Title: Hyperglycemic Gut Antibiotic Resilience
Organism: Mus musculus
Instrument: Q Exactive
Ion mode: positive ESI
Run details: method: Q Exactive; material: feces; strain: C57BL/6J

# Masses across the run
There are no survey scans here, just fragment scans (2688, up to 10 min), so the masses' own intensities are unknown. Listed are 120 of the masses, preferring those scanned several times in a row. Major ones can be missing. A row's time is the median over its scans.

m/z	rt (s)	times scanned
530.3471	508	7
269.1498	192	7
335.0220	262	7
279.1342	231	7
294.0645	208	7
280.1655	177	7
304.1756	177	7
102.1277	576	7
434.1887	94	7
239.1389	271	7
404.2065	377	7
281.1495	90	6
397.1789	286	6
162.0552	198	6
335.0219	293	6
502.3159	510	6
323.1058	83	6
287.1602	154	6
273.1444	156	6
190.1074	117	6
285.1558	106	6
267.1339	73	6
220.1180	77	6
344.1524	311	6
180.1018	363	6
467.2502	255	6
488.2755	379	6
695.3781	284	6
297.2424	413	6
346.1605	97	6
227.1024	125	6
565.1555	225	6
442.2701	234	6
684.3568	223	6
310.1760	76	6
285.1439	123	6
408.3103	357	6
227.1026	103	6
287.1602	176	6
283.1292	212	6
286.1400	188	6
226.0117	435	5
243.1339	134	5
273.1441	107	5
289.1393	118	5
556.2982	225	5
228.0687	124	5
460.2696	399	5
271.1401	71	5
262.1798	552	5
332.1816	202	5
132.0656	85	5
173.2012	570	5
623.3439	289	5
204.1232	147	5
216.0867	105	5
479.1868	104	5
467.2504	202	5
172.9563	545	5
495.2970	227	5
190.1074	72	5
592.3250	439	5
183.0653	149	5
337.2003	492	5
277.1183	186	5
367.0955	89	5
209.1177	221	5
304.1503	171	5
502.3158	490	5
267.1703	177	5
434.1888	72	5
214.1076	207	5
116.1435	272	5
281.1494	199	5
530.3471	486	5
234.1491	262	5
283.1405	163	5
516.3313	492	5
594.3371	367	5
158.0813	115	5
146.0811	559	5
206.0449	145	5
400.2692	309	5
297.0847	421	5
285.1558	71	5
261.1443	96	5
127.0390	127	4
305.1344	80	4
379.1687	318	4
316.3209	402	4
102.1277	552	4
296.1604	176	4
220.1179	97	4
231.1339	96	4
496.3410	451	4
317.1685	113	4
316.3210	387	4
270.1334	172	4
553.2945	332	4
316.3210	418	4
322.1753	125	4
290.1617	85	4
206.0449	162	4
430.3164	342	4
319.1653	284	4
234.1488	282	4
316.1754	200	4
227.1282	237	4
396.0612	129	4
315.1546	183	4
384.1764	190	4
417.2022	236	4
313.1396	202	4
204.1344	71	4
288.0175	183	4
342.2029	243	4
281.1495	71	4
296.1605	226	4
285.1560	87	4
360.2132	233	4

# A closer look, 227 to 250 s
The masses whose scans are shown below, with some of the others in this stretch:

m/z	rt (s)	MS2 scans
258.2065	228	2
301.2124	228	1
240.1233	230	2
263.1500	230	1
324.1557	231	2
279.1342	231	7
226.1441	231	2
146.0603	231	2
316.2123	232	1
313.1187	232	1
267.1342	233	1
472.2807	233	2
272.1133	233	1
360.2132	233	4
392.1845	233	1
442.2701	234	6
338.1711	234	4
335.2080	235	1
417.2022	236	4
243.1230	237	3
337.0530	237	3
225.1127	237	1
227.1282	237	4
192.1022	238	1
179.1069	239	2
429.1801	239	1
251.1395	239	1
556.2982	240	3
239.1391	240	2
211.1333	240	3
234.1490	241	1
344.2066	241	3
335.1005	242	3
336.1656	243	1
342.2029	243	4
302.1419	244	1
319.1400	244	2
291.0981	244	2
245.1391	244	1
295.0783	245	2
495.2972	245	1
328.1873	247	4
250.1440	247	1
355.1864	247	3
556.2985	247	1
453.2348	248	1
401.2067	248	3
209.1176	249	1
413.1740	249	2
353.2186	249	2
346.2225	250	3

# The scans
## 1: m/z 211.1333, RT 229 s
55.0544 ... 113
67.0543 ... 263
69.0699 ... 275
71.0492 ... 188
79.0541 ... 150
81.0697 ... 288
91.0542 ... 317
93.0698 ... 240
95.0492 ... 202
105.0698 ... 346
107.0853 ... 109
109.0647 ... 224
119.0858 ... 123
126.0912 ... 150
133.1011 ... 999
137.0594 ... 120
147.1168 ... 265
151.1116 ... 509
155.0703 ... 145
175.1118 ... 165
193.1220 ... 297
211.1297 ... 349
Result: [M+H]+, C12H18O3, CCC=CCC1C(=O)CCC1CC(=O)O, Jasmonic acid [level 2].
Annotated peaks:
  55.0544 C4H7+
  67.0543 C5H7+
  69.0699 C5H9+
  71.0492 C4H7O+
  79.0541 C6H7+
  81.0697 C6H9+
  91.0542 C7H7+
  93.0698 C7H9+
  95.0492 C6H7O+
  105.0698 C8H9+
  107.0853 C8H11+
  109.0647 C7H9O+
  119.0858 C9H11+ (C3H8O3 lost)
  133.1011 C10H13+ (C2H6O3 lost)
  137.0594 C8H9O2+ (C4H10O lost)
  147.1168 C11H15+ (CH2O2 + H2O lost)
  151.1116 C10H15O+ (C2H4O2 lost)
  155.0703 C8H11O3+ (C4H8 lost)
  175.1118 C12H15O+ (2 H2O lost)
  193.1220 C12H17O2+ (H2O lost)

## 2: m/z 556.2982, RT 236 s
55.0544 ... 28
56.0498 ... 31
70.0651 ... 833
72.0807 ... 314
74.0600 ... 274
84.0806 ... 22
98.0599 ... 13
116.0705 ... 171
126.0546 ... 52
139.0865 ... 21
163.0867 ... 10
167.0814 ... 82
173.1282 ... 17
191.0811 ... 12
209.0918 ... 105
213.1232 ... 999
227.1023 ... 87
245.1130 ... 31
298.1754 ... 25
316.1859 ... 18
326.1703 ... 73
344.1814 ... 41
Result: C25H42N5O9+; most likely C25H41N5O9 as [M+H]+. No structure assigned.
Annotated peaks:
  70.0651 C4H8N+
  72.0807 C4H10N+
  74.0600 C3H8NO+
  116.0705 C5H10NO2+
  126.0546 C6H8NO2+
  167.0814 C8H11N2O2+
  209.0918 C10H13N2O3+
  213.1232 C10H17N2O3+
  227.1023 C10H15N2O4+
  326.1703 C15H24N3O5+
  344.1814 C15H26N3O6+
Chance of each structure for C25H41N5O9 [M+H]+:
  0.20 CC(=O)NC(C(=O)NC(C(=O)NC(C(=O)N1CCCC1C(=O)N1CCCC1C(=O)O)C(C)C)C(C)O)C(C)O (in silico)
  0.80 not listed

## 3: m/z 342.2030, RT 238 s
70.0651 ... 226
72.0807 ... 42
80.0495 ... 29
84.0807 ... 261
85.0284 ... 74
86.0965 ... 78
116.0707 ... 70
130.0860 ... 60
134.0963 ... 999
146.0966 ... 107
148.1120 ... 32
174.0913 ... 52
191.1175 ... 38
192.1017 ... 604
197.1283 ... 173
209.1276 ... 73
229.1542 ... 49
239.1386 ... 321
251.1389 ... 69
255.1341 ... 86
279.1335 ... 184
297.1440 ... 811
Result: C16H28N3O5+; most likely C16H27N3O5 as [M+H]+. No structure assigned. This scan alone may not settle the call.
Annotated peaks:
  70.0651 C4H8N+
  72.0807 C4H10N+
  84.0807 C5H10N+
  85.0284 C4H5O2+
  86.0965 C5H12N+
  116.0707 C5H10NO2+
  130.0860 C6H12NO2+
  134.0963 C9H12N+
  146.0966 C10H12N+
  174.0913 C11H12NO+
  192.1017 C11H14NO2+
  197.1283 C10H17N2O2+
  209.1276 C11H17N2O2+
  229.1542 C11H21N2O3+
  239.1386 C12H19N2O3+
  251.1389 C13H19N2O3+ (C3H9NO2 lost)
  255.1341 C12H19N2O4+ (C4H9NO lost)
  279.1335 C14H19N2O4+
  297.1440 C14H21N2O5+ (C2H7N lost)

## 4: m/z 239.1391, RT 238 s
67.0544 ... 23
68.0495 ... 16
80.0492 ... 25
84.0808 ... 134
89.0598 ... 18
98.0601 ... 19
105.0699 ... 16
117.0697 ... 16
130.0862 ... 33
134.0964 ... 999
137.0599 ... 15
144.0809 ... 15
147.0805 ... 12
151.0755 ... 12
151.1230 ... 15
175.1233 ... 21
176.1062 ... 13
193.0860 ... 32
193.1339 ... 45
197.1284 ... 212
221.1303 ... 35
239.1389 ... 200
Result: Ion formula C12H19N2O3+; adduct and structure open.
Annotated peaks:
  84.0808 C5H10N+
  134.0964 C9H12N+
  193.1339 C11H17N2O+ (CH2O2 lost)
  197.1284 C10H17N2O2+ (C2H2O lost)
  239.1389 precursor

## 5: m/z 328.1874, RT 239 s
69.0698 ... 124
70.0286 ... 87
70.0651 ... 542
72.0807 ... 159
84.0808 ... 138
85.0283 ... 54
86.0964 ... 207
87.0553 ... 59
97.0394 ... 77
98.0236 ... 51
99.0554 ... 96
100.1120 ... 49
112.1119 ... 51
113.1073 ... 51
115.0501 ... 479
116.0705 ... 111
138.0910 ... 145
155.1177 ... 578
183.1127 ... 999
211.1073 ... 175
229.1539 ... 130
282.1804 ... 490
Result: Tentative composition C15H26N3O5+.
Annotated peaks:
  69.0698 C5H9+
  70.0286 C3H4NO+
  70.0651 C4H8N+
  72.0807 C4H10N+
  84.0808 C5H10N+
  85.0283 C4H5O2+
  86.0964 C5H12N+
  87.0553 C3H7N2O+
  97.0394 C4H5N2O+
  98.0236 C4H4NO2+
  99.0554 C4H7N2O+
  100.1120 C6H14N+
  112.1119 C7H14N+
  113.1073 C6H13N2+
  115.0501 C4H7N2O2+
  116.0705 C5H10NO2+
  138.0910 C8H12NO+
  155.1177 C8H15N2O+
  183.1127 C9H15N2O2+
  211.1073 C10H15N2O3+
  229.1539 C11H21N2O3+ (C4H5NO2 lost)
  282.1804 C14H24N3O3+ (CH2O2 lost)

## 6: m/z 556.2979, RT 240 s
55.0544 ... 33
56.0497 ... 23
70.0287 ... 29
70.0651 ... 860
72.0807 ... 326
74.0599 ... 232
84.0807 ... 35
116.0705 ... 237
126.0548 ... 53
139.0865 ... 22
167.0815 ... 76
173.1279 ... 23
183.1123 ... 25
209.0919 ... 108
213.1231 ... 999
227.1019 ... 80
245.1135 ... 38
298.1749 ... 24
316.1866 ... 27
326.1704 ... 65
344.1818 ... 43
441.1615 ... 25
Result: C25H42N5O9+; most likely C25H41N5O9 as [M+H]+. No structure assigned. Class: Polypeptides.
Annotated peaks:
  70.0651 C4H8N+
  72.0807 C4H10N+
  74.0599 C3H8NO+
  116.0705 C5H10NO2+
  126.0548 C6H8NO2+
  167.0815 C8H11N2O2+
  209.0919 C10H13N2O3+
  213.1231 C10H17N2O3+
  227.1019 C10H15N2O4+
  326.1704 C15H24N3O5+
  344.1818 C15H26N3O6+
Chance of each structure for C25H41N5O9 [M+H]+:
  0.20 CC(=O)NC(C(=O)NC(C(=O)NC(C(=O)N1CCCC1C(=O)N1CCCC1C(=O)O)C(C)C)C(C)O)C(C)O (in silico)
  0.80 not listed

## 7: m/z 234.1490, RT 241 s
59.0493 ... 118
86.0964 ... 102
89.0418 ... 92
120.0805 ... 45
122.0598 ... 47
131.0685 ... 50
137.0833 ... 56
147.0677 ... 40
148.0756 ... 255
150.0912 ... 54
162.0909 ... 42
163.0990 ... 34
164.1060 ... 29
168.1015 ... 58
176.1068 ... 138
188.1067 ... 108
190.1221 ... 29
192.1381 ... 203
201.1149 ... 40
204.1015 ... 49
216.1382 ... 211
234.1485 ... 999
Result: Ion formula C14H20NO2+; adduct and structure open.
Annotated peaks:
  59.0493 C3H7O+
  86.0964 C5H12N+
  120.0805 C8H10N+
  122.0598 C7H8NO+
  137.0833 C8H11NO+•
  147.0677 C9H9NO+•
  148.0756 C9H10NO+ (C5H10O lost)
  150.0912 C9H12NO+ (C5H8O lost)
  162.0909 C10H12NO+ (C4H8O lost)
  163.0990 C10H13NO+•
  164.1060 C10H14NO+ (C4H6O lost)
  168.1015 C9H14NO2+ (C5H6 lost)
  176.1068 C11H14NO+ (C3H6O lost)
  188.1067 C12H14NO+ (C2H6O lost)
  190.1221 C12H16NO+ (C2H4O lost)
  192.1381 C12H18NO+ (C2H2O lost)
  201.1149 C13H15NO+•
  204.1015 C12H14NO2+ (C2H6 lost)
  216.1382 C14H18NO+ (H2O lost)
  234.1485 precursor

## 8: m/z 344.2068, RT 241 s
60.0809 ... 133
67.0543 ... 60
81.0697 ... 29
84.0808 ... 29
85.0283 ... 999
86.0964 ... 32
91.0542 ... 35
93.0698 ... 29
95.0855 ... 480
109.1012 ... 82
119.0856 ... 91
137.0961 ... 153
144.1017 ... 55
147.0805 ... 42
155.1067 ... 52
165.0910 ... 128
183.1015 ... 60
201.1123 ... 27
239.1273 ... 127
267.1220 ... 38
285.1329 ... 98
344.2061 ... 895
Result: Level 3: CAR 10:2;O2 | C17H29NO6 | [M+H]+. Only the carbons, unsaturation and extra oxygens of the chain are known.
Annotated peaks:
  60.0809 C3H10N+
  67.0543 C5H7+
  85.0283 C4H5O2+
  95.0855 C7H11+
  109.1012 C8H13+
  119.0856 C9H11+
  137.0961 C9H13O+
  144.1017 C7H14NO2+
  147.0805 C10H11O+
  155.1067 C9H15O2+
  165.0910 C10H13O2+
  183.1015 C10H15O3+
  239.1273 C13H19O4+
  285.1329 C14H21O6+ (C3H9N lost)
  344.2061 precursor

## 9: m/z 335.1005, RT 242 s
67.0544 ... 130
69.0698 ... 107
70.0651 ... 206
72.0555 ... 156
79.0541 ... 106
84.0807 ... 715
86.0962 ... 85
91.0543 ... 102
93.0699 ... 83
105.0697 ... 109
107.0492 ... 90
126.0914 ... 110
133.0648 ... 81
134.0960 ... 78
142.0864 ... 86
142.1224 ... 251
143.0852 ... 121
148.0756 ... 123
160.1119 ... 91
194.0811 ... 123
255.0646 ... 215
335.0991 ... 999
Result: Tentative composition C14H20KN2O5+. This ion alone may not settle the call.
Annotated peaks:
  67.0544 C5H7+
  69.0698 C5H9+
  70.0651 C4H8N+
  79.0541 C6H7+
  84.0807 C5H10N+
  86.0962 C5H12N+
  91.0543 C7H7+
  93.0699 C7H9+
  105.0697 C8H9+
  107.0492 C7H7O+
  126.0914 C7H12NO+
  133.0648 C9H9O+
  134.0960 C9H12N+
  142.0864 C7H12NO2+
  142.1224 C8H16NO+
  143.0852 C11H11+
  148.0756 C9H10NO+
  160.1119 C11H14N+
  194.0811 C10H12NO3+
  255.0646 C13H14KNO2+•
  335.0991 precursor

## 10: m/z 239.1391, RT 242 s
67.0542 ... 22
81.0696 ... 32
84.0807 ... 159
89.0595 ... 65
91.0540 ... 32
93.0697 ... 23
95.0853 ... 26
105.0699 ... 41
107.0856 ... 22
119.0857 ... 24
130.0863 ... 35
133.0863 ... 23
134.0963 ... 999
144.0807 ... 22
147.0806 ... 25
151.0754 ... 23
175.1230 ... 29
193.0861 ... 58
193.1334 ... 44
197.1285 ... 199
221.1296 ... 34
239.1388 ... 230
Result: Ion formula C12H19N2O3+; adduct and structure open. Class: Carboxylic acids and derivatives.
Annotated peaks:
  84.0807 C5H10N+
  105.0699 C8H9+
  134.0963 C9H12N+
  193.0861 C11H13O3+ (CH6N2 lost)
  193.1334 C11H17N2O+ (CH2O2 lost)
  197.1285 C10H17N2O2+ (C2H2O lost)
  239.1388 precursor

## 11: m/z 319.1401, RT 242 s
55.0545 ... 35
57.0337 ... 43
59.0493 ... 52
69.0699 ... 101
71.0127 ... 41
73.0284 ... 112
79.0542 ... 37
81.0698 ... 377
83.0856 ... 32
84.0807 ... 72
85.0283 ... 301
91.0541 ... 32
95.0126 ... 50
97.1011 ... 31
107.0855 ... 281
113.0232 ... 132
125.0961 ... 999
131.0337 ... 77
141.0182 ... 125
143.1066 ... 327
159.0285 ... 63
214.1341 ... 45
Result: Ion formula C14H23O8+; adduct and structure open.
Annotated peaks:
  57.0337 C3H5O+
  59.0493 C3H7O+
  69.0699 C5H9+
  71.0127 C3H3O2+
  73.0284 C3H5O2+
  81.0698 C6H9+
  85.0283 C4H5O2+
  95.0126 C5H3O2+
  107.0855 C8H11+
  113.0232 C5H5O3+
  125.0961 C8H13O+
  131.0337 C5H7O4+
  141.0182 C6H5O4+
  143.1066 C8H15O2+
  159.0285 C6H7O5+

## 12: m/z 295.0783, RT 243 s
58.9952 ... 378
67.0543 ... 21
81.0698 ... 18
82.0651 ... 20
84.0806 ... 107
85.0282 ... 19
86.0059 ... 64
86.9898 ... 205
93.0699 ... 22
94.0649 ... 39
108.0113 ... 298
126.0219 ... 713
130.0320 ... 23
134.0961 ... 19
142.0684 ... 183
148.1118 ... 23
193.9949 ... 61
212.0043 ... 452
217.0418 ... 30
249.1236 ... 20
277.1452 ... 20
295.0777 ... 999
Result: C10H19N2O4S2+; most likely C10H18N2O4S2 as [M+H]+. No structure assigned.
Annotated peaks:
  58.9952 C2H3S+
  84.0806 C5H10N+
  86.0059 C3H4NS+
  86.9898 C3H3OS+
  94.0649 C6H8N+
  108.0113 C2H6NO2S+
  126.0219 C2H8NO3S+
  142.0684 C7H12NS+
  212.0043 C5H10NO4S2+ (C5H9N lost)
  295.0777 precursor
Chance of each structure for C10H18N2O4S2 [M+H]+:
  0.48 CCC(C)C1=NC(C(=O)NCCS(=O)(=O)O)CS1
  0.52 not listed

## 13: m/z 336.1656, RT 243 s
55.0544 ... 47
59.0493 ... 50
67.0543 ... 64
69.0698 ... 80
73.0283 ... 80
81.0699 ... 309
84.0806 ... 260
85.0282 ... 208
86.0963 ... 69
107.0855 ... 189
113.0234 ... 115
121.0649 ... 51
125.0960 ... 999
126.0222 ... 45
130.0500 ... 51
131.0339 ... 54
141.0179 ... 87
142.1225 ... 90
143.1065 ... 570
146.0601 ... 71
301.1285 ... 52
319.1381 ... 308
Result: Ion formula C14H26NO8+; adduct and structure open.
Annotated peaks:
  55.0544 C4H7+
  59.0493 C3H7O+
  67.0543 C5H7+
  69.0698 C5H9+
  73.0283 C3H5O2+
  81.0699 C6H9+
  85.0282 C4H5O2+
  107.0855 C8H11+
  113.0234 C5H5O3+
  121.0649 C8H9O+
  125.0960 C8H13O+
  131.0339 C5H7O4+
  141.0179 C6H5O4+
  143.1065 C8H15O2+
  301.1285 C14H21O7+ (H2O + NH3 lost)
  319.1381 C14H23O8+ (NH3 lost)

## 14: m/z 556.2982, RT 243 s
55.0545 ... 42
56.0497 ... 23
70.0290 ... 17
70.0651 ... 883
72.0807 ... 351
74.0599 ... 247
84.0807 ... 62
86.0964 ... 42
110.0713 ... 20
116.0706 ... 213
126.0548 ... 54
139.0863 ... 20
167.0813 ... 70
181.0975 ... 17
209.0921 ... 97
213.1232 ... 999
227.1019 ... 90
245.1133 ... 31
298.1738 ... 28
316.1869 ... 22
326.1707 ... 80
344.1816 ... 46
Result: C25H42N5O9+; most likely C25H41N5O9 as [M+H]+. No structure assigned.
Annotated peaks:
  55.0545 C4H7+
  70.0651 C4H8N+
  72.0807 C4H10N+
  74.0599 C3H8NO+
  84.0807 C5H10N+
  86.0964 C5H12N+
  116.0706 C5H10NO2+
  126.0548 C6H8NO2+
  167.0813 C8H11N2O2+
  209.0921 C10H13N2O3+
  213.1232 C10H17N2O3+
  227.1019 C10H15N2O4+
  326.1707 C15H24N3O5+
  344.1816 C15H26N3O6+
Chance of each structure for C25H41N5O9 [M+H]+:
  0.20 CC(=O)NC(C(=O)NC(C(=O)NC(C(=O)N1CCCC1C(=O)N1CCCC1C(=O)O)C(C)C)C(C)O)C(C)O (in silico)
  0.80 not listed

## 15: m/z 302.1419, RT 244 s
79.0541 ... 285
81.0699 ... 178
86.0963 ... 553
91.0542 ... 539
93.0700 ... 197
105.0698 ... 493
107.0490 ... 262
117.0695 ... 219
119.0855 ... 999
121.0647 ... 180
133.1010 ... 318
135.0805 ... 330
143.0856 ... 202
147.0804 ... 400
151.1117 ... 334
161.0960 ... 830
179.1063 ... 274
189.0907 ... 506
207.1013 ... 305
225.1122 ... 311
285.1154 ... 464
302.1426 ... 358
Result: Ion formula C14H24NO4S+; adduct and structure open.
Annotated peaks:
  79.0541 C6H7+
  81.0699 C6H9+
  91.0542 C7H7+
  93.0700 C7H9+
  105.0698 C8H9+
  107.0490 C7H7O+
  117.0695 C9H9+
  119.0855 C9H11+
  121.0647 C8H9O+
  133.1010 C10H13+
  135.0805 C9H11O+
  143.0856 C11H11+
  147.0804 C10H11O+
  151.1117 C10H15O+
  161.0960 C11H13O+
  179.1063 C11H15O2+
  189.0907 C12H13O2+
  207.1013 C12H15O3+
  225.1122 C12H17O4+ (C2H7NS lost)
  285.1154 C14H21O4S+ (NH3 lost)
  302.1426 precursor

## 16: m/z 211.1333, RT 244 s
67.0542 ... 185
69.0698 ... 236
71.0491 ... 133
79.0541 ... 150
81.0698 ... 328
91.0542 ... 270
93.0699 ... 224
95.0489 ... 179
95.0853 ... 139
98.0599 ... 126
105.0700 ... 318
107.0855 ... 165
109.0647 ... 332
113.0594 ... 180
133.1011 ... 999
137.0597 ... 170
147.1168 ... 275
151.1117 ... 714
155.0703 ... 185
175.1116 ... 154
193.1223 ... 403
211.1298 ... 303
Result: [M+H]+ of Jasmonic acid (C12H18O3); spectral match. C1CC(=O)C(CC=CCC)C1CC(=O)O.
Annotated peaks:
  67.0542 C5H7+
  69.0698 C5H9+
  71.0491 C4H7O+
  79.0541 C6H7+
  81.0698 C6H9+
  91.0542 C7H7+
  93.0699 C7H9+
  95.0489 C6H7O+
  95.0853 C7H11+
  105.0700 C8H9+
  107.0855 C8H11+
  109.0647 C7H9O+
  113.0594 C6H9O2+ (C6H10O lost)
  133.1011 C10H13+ (C2H6O3 lost)
  137.0597 C8H9O2+ (C4H10O lost)
  147.1168 C11H15+ (CH2O2 + H2O lost)
  151.1117 C10H15O+ (C2H4O2 lost)
  155.0703 C8H11O3+ (C4H8 lost)
  175.1116 C12H15O+ (2 H2O lost)
  193.1223 C12H17O2+ (H2O lost)

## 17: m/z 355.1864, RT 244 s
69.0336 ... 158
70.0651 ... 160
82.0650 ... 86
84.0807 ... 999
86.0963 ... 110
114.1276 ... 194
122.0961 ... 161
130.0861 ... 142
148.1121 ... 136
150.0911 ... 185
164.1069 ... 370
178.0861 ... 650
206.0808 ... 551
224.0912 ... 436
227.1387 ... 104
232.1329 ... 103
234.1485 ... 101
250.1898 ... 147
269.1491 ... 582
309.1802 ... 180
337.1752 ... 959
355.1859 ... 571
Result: C17H27N2O6+; most likely C17H26N2O6 as [M+H]+. No structure assigned.
Annotated peaks:
  69.0336 C4H5O+
  70.0651 C4H8N+
  82.0650 C5H8N+
  84.0807 C5H10N+
  86.0963 C5H12N+
  114.1276 C7H16N+
  122.0961 C8H12N+
  130.0861 C6H12NO2+
  148.1121 C10H14N+
  150.0911 C9H12NO+
  164.1069 C10H14NO+
  178.0861 C10H12NO2+
  206.0808 C11H12NO3+
  224.0912 C11H14NO4+
  227.1387 C11H19N2O3+
  232.1329 C14H18NO2+
  234.1485 C14H20NO2+
  269.1491 C13H21N2O4+ (C4H6O2 lost)
  309.1802 C16H25N2O4+ (CH2O2 lost)
  337.1752 C17H25N2O5+ (H2O lost)
  355.1859 precursor

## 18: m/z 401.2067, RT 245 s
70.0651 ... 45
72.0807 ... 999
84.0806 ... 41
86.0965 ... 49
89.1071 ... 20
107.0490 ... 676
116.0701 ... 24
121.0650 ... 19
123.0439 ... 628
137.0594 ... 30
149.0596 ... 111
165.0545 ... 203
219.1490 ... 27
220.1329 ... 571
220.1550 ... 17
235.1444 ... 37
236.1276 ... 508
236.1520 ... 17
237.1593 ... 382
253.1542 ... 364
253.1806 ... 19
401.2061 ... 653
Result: C22H29N2O5+; most likely C22H28N2O5 as [M+H]+. No structure assigned.
Annotated peaks:
  70.0651 C4H8N+
  72.0807 C4H10N+
  84.0806 C5H10N+
  86.0965 C5H12N+
  107.0490 C7H7O+
  123.0439 C7H7O2+
  149.0596 C9H9O2+
  165.0545 C9H9O3+
  220.1329 C13H18NO2+
  236.1276 C13H18NO3+
  237.1593 C13H21N2O2+
  253.1542 C13H21N2O3+
  401.2061 precursor
Chance of each structure for C22H28N2O5 [M+H]+:
  0.21 O=C(CCc1ccc(O)cc1)NCCCCNC(=O)CCc1ccc(O)c(O)c1 (in silico)
  0.79 not listed

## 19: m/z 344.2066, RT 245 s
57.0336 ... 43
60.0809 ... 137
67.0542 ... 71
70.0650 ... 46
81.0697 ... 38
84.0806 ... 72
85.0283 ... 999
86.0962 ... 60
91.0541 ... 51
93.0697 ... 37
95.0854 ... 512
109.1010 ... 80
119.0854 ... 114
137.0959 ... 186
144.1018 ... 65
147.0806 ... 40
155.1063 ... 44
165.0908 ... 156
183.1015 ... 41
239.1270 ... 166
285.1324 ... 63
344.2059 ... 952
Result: Lipid: CAR 10:2;O2 (C17H29NO6, [M+H]+). The places of the oxygens and of any double bond are not determined.
Annotated peaks:
  57.0336 C3H5O+
  60.0809 C3H10N+
  67.0542 C5H7+
  70.0650 C4H8N+
  84.0806 C5H10N+
  85.0283 C4H5O2+
  86.0962 C5H12N+
  91.0541 C7H7+
  95.0854 C7H11+
  109.1010 C8H13+
  119.0854 C9H11+
  137.0959 C9H13O+
  144.1018 C7H14NO2+
  147.0806 C10H11O+
  155.1063 C9H15O2+
  165.0908 C10H13O2+
  183.1015 C10H15O3+
  239.1270 C13H19O4+
  285.1324 C14H21O6+ (C3H9N lost)
  344.2059 precursor

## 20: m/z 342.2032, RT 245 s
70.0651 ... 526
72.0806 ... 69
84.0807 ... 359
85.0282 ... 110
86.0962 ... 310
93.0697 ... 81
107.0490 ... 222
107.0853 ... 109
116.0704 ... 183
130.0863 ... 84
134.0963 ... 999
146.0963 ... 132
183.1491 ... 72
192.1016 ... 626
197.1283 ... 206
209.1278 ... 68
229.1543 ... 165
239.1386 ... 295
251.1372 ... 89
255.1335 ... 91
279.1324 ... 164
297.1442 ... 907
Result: C16H28N3O5+; most likely C16H27N3O5 as [M+H]+. No structure assigned. This scan alone may not settle the call.
Annotated peaks:
  70.0651 C4H8N+
  72.0806 C4H10N+
  84.0807 C5H10N+
  85.0282 C4H5O2+
  86.0962 C5H12N+
  93.0697 C7H9+
  107.0490 C7H7O+
  107.0853 C8H11+
  116.0704 C5H10NO2+
  130.0863 C6H12NO2+
  134.0963 C9H12N+
  146.0963 C10H12N+
  183.1491 C10H19N2O+
  192.1016 C11H14NO2+
  197.1283 C10H17N2O2+
  209.1278 C11H17N2O2+
  229.1543 C11H21N2O3+
  239.1386 C12H19N2O3+
  255.1335 C12H19N2O4+ (C4H9NO lost)
  279.1324 C14H19N2O4+
  297.1442 C14H21N2O5+ (C2H7N lost)

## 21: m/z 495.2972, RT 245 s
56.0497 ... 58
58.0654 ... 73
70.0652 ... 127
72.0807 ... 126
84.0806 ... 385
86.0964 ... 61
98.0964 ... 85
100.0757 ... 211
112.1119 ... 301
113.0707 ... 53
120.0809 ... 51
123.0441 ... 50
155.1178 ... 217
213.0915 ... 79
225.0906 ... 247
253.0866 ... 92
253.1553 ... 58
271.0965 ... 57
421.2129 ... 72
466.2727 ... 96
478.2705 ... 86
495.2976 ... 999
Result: C28H39N4O4+; most likely C28H38N4O4 as [M+H]+. No structure assigned.
Annotated peaks:
  56.0497 C3H6N+
  58.0654 C3H8N+
  70.0652 C4H8N+
  72.0807 C4H10N+
  84.0806 C5H10N+
  86.0964 C5H12N+
  98.0964 C6H12N+
  100.0757 C5H10NO+
  112.1119 C7H14N+
  113.0707 C5H9N2O+
  120.0809 C8H10N+
  123.0441 C7H7O2+
  155.1178 C8H15N2O+
  213.0915 C14H13O2+
  225.0906 C15H13O2+
  253.0866 C16H13O3+
  253.1553 C13H21N2O3+
  421.2129 C25H29N2O4+ (C3H10N2 lost)
  478.2705 C28H36N3O4+ (NH3 lost)
  495.2976 precursor
Chance of each structure for C28H38N4O4 [M+H]+:
  0.17 O=C1CC2NCCCNCCCCN(CCCN1)C(=O)CCc1ccc(O)c(c1)Oc1ccc2cc1 (in silico)
  0.03 O=C1CC2NCCCNCCCCN(CCCN1)C(=O)C(Cc1ccc(O)cc1)c1cc2ccc1O (in silico)
  0.80 not listed

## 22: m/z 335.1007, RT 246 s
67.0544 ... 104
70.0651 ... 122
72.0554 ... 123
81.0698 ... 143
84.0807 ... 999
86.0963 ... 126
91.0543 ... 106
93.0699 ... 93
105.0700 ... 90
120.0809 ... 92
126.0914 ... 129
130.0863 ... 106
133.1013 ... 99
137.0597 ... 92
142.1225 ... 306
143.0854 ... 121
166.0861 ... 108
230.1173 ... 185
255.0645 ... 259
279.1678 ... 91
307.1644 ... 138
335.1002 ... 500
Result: Fragments with one fitting formula: 143.0854 C11H11+, 142.1225 C8H16NO+, 133.1013 C10H13+, 130.0863 C6H12NO2+, 126.0914 C7H12NO+, 120.0809 C8H10N+, 105.0700 C8H9+, 93.0699 C7H9+, 91.0543 C7H7+, 86.0963 C5H12N+, 84.0807 C5H10N+, 81.0698 C6H9+, 72.0554 C2H6N3+, 70.0651 C4H8N+, 67.0544 C5H7+. Tentative formulas, best first: C12H20N2O7P+, score 0.17.

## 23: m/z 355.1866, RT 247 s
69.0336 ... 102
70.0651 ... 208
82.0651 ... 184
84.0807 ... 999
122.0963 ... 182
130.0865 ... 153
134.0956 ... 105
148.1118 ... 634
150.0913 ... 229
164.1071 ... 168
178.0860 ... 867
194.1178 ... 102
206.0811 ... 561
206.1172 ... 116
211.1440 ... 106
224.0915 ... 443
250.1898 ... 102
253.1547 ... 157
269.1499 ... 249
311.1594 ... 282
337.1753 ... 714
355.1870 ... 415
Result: C17H27N2O6+; most likely C17H26N2O6 as [M+H]+. No structure assigned.
Annotated peaks:
  69.0336 C4H5O+
  70.0651 C4H8N+
  82.0651 C5H8N+
  84.0807 C5H10N+
  122.0963 C8H12N+
  130.0865 C6H12NO2+
  134.0956 C9H12N+
  148.1118 C10H14N+
  150.0913 C9H12NO+
  164.1071 C10H14NO+
  178.0860 C10H12NO2+
  194.1178 C11H16NO2+
  206.0811 C11H12NO3+
  206.1172 C12H16NO2+
  211.1440 C11H19N2O2+
  224.0915 C11H14NO4+
  253.1547 C13H21N2O3+
  269.1499 C13H21N2O4+ (C4H6O2 lost)
  311.1594 C15H23N2O5+ (C2H4O lost)
  337.1753 C17H25N2O5+ (H2O lost)
  355.1870 precursor

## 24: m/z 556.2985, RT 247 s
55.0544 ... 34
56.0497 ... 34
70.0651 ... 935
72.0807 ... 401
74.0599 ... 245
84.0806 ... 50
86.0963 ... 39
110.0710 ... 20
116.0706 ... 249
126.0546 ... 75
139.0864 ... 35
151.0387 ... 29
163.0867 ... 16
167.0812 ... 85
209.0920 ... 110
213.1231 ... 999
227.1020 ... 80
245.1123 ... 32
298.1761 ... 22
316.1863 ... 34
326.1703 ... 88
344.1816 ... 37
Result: C25H42N5O9+; most likely C25H41N5O9 as [M+H]+. No structure assigned.
Annotated peaks:
  70.0651 C4H8N+
  72.0807 C4H10N+
  74.0599 C3H8NO+
  84.0806 C5H10N+
  116.0706 C5H10NO2+
  126.0546 C6H8NO2+
  167.0812 C8H11N2O2+
  209.0920 C10H13N2O3+
  213.1231 C10H17N2O3+
  227.1020 C10H15N2O4+
  326.1703 C15H24N3O5+
Chance of each structure for C25H41N5O9 [M+H]+:
  0.20 CC(=O)NC(C(=O)NC(C(=O)NC(C(=O)N1CCCC1C(=O)N1CCCC1C(=O)O)C(C)C)C(C)O)C(C)O (in silico)
  0.80 not listed

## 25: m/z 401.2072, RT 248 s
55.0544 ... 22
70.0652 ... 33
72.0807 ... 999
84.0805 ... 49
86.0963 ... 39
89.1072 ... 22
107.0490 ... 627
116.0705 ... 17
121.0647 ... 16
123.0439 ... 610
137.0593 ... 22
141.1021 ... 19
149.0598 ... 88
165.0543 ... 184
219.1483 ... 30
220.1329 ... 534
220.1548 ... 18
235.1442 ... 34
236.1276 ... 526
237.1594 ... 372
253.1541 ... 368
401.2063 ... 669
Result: C22H29N2O5+; most likely C22H28N2O5 as [M+H]+. No structure assigned.
Annotated peaks:
  72.0807 C4H10N+
  84.0805 C5H10N+
  107.0490 C7H7O+
  123.0439 C7H7O2+
  149.0598 C9H9O2+
  165.0543 C9H9O3+
  220.1329 C13H18NO2+
  236.1276 C13H18NO3+
  237.1594 C13H21N2O2+
  253.1541 C13H21N2O3+
  401.2063 precursor
Chance of each structure for C22H28N2O5 [M+H]+:
  0.21 O=C(CCc1ccc(O)cc1)NCCCCNC(=O)CCc1ccc(O)c(O)c1 (in silico)
  0.79 not listed

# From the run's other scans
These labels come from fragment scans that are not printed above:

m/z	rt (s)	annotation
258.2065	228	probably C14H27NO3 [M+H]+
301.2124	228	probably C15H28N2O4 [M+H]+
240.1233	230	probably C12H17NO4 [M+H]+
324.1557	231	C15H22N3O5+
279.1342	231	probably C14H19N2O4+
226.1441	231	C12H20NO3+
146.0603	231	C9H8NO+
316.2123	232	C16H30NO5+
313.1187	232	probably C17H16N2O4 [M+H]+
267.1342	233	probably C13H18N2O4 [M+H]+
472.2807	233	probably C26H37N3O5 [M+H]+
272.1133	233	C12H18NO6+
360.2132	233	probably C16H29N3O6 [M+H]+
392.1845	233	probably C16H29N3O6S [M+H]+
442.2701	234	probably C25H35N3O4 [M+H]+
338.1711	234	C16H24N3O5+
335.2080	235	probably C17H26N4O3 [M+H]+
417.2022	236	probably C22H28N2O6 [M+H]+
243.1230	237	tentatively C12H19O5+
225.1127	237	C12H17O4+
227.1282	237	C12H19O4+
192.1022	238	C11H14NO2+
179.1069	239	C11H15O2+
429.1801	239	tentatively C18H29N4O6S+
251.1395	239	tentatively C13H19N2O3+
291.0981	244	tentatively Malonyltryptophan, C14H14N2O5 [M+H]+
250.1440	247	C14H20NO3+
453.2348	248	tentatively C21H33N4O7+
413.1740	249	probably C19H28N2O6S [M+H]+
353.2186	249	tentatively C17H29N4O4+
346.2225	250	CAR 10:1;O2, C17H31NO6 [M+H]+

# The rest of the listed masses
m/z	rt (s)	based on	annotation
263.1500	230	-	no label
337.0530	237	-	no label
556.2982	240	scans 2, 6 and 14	probably C25H41N5O9 [M+H]+
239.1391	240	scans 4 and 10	C12H19N2O3+
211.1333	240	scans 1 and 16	putatively Jasmonic acid, C12H18O3 [M+H]+
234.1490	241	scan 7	C14H20NO2+
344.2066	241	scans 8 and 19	CAR 10:2;O2, C17H29NO6 [M+H]+
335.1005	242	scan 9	tentatively C14H20KN2O5+
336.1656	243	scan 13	C14H26NO8+
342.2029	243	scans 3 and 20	probably C16H27N3O5 [M+H]+
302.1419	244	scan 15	C14H24NO4S+
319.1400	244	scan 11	C14H23O8+
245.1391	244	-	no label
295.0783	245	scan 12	probably C10H18N2O4S2 [M+H]+
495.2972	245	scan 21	probably C28H38N4O4 [M+H]+
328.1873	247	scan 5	tentatively C15H26N3O5+
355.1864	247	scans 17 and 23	probably C17H26N2O6 [M+H]+
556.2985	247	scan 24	probably C25H41N5O9 [M+H]+
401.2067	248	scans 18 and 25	probably C22H28N2O5 [M+H]+
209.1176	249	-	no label